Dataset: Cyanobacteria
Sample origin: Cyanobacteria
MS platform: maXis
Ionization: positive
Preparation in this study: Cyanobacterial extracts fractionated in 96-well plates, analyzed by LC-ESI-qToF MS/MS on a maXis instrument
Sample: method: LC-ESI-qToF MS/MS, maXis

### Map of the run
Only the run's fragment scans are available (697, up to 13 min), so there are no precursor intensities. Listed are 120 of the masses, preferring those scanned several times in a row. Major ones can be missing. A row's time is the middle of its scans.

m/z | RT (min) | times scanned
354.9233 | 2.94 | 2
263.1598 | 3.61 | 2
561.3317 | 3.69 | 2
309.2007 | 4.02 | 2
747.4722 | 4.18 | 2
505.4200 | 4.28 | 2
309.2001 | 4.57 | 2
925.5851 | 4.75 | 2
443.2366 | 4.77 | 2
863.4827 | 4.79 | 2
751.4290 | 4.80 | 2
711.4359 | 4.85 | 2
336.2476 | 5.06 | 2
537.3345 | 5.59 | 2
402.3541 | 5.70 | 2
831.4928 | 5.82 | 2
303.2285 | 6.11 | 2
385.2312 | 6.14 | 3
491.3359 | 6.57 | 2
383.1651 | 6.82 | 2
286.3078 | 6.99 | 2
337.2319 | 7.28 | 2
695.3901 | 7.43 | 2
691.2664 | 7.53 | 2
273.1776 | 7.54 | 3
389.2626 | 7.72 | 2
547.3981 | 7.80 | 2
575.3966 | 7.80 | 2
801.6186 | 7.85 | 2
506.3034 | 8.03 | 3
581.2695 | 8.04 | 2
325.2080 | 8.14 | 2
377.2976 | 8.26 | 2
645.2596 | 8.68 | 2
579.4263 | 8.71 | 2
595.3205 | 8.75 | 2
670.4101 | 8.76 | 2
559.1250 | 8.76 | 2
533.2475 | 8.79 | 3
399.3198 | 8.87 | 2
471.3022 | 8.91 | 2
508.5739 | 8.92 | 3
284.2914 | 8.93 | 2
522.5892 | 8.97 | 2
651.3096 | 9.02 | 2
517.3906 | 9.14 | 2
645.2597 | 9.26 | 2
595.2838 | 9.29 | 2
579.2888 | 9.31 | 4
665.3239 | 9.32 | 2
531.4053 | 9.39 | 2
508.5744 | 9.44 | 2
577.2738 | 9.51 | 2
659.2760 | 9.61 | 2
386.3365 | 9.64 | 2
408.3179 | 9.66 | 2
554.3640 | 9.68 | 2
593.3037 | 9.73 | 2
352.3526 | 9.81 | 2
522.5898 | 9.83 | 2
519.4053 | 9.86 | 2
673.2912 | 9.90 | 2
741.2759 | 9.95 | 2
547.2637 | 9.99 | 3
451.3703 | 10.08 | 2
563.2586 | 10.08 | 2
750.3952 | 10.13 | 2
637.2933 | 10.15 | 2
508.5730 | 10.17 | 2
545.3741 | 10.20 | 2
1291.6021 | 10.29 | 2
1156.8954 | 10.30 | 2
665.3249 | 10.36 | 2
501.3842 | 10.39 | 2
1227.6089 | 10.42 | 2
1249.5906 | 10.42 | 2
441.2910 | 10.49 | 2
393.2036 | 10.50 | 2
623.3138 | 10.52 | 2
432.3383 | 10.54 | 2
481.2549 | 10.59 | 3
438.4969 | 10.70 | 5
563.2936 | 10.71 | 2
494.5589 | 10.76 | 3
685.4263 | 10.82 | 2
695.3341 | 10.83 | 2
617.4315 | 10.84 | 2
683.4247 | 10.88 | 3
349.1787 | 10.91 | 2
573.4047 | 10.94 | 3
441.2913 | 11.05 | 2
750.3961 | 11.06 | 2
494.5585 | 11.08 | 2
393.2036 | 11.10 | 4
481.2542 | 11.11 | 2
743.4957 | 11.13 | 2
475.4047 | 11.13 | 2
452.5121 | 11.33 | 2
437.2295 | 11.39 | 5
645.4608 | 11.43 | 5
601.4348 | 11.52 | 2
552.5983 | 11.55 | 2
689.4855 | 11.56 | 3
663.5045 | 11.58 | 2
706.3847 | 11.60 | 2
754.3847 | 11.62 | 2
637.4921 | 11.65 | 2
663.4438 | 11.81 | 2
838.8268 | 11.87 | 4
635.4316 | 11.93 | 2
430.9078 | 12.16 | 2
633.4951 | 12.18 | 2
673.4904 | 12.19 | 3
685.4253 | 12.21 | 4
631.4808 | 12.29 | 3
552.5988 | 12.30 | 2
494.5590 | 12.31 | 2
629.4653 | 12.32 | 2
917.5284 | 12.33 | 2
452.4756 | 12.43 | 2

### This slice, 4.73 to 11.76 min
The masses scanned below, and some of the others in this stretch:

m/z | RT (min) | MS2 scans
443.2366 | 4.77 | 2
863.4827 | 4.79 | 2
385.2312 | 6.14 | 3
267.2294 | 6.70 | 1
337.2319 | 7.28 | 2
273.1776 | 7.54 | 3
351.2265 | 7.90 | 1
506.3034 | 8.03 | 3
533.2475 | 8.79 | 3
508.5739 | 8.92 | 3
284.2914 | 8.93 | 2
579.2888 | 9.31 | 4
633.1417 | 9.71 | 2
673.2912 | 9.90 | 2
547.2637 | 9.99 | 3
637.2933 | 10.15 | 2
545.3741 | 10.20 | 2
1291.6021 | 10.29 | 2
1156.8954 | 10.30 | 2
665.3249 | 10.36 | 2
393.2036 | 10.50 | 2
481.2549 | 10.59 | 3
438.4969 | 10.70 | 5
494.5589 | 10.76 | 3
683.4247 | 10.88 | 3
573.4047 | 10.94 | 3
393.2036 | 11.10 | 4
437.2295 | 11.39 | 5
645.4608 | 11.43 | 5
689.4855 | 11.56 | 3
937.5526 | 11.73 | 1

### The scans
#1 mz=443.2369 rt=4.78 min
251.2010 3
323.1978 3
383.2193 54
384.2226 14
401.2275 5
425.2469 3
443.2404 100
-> Best ion formula, uncertain: C24H36NaO6+.
Peak assignments: 251.2010 C16H27O2+ (C8H9NaO4 lost); 383.2193 C22H32NaO4+ (C2H4O2 lost); 401.2275 C22H34NaO5+ (C2H2O lost); 443.2404 precursor

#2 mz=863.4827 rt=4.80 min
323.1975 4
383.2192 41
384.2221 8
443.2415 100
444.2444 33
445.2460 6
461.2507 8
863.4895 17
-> Best ion formula, uncertain: C48H72NaO12+.

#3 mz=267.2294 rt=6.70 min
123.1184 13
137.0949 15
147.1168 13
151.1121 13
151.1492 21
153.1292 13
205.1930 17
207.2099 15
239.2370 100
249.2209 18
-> Best ion formula, uncertain: C17H31O2+.
Peak assignments: 123.1184 C9H15+ (C8H16O2 lost); 137.0949 C9H13O+ (C8H18O lost); 151.1121 C10H15O+ (C7H16O lost); 151.1492 C11H19+ (C6H12O2 lost); 153.1292 C10H17O+ (C7H14O lost); 205.1930 C15H25+ (C2H6O2 lost); 207.2099 C15H27+ (C2H4O2 lost); 239.2370 C16H31O+ (CO lost); 249.2209 C17H29O+ (H2O lost)

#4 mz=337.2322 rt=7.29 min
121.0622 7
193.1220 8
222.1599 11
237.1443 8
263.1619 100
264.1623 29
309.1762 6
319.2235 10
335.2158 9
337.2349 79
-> Tentatively the lipid FA 18:1;O2 (C18H34O4, [M+Na]+).
Peak assignments: 121.0622 C6H10NaO+; 193.1220 C10H18NaO2+ (C8H16O2 lost); 237.1443 C12H22NaO3+ (C6H12O lost); 263.1619 C14H24NaO3+ (C4H10O lost); 319.2235 C18H32NaO3+ (H2O lost); 337.2349 precursor

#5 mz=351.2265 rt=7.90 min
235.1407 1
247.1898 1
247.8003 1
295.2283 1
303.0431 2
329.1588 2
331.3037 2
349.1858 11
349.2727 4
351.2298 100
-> Best ion formula, uncertain: C22H32NaO2+. This ion alone may not settle the call.

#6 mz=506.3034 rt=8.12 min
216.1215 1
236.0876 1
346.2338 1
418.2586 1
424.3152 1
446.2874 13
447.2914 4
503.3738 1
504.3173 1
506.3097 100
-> Ion C26H45NNaO7+, likely [M+Na]+ of C26H45NO7; structure open.
Peak assignments: 236.0876 C10H15NNaO4+; 446.2874 C24H41NNaO5+ (C2H4O2 lost); 506.3097 precursor
Chance of each structure for C26H45NO7 [M+Na]+: CCCCCCCCC=CCCCCC(OC(C)=O)C(OC(C)=O)C(COC(C)=O)NC(C)=O (0.42); COCCCC(=O)CCCCCCCCCC1C2OC(C)(C)OC2C(COC(C)=O)N1C(C)=O (0.04); not listed (0.54)

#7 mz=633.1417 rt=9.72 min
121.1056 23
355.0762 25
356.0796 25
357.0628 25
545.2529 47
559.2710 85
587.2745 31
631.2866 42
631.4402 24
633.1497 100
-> Best ion formula, uncertain: C27H30NaO16+. A better scan would help confirm this. Much of the strong signal is not assigned to this ion.

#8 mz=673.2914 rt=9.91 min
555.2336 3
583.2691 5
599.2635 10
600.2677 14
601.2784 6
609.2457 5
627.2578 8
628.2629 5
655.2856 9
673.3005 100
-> Ion C38H42N4NaO6+, likely [M+Na]+ of C38H42N4O6; structure open.
Peak assignments: 600.2677 C37H39NNaO5+ (CH3N3O lost); 627.2578 C36H36N4NaO5+ (C2H6O lost); 655.2856 C38H40N4NaO5+ (H2O lost); 673.3005 precursor

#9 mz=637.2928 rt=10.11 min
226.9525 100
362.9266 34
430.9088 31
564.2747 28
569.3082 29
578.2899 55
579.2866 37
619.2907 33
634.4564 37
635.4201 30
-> Best ion formula, uncertain: C34H46NaO10+. A better scan would help confirm this.

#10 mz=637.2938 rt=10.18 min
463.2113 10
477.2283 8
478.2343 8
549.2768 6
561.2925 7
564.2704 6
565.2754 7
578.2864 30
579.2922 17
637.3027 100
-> Best ion formula, uncertain: C34H46NaO10+. A better scan would help confirm this.
Peak assignments: 549.2768 C31H42NaO7+ (C3H4O3 lost); 637.3027 precursor

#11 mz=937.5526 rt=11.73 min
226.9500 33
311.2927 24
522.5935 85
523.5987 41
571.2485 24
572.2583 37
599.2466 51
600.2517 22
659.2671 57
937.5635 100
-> Best ion formula, uncertain: C47H87O14P2+. This ion alone may not settle the call.

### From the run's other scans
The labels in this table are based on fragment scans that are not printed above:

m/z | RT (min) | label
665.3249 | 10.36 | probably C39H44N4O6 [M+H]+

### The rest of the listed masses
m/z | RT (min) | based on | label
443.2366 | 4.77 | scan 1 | tentatively C24H36NaO6+
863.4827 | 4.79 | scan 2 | tentatively C48H72NaO12+
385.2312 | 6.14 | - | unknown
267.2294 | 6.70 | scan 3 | tentatively C17H31O2+
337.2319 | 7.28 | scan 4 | tentatively FA 18:1;O2, C18H34O4 [M+Na]+
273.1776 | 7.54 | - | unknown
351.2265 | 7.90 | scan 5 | tentatively C22H32NaO2+
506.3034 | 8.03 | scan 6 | probably C26H45NO7 [M+Na]+
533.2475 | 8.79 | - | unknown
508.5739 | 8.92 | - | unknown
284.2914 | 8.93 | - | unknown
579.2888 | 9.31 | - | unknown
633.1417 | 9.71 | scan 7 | tentatively C27H30NaO16+ (the spectrum may be mixed)
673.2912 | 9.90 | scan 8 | probably C38H42N4O6 [M+Na]+
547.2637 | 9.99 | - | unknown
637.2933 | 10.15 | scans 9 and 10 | tentatively C34H46NaO10+
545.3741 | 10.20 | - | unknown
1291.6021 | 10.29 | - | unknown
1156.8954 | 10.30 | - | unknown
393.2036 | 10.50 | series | probably a PEG-type polymer or detergent, in a series with steps of C2H4O
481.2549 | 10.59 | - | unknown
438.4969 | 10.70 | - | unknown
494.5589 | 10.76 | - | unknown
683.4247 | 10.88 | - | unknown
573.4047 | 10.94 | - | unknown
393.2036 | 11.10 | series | probably a PEG-type polymer or detergent, in a series with steps of C2H4O
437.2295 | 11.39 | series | probably a PEG-type polymer or detergent, in a series with steps of C2H4O
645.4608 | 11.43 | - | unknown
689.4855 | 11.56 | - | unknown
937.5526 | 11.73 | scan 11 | tentatively C47H87O14P2+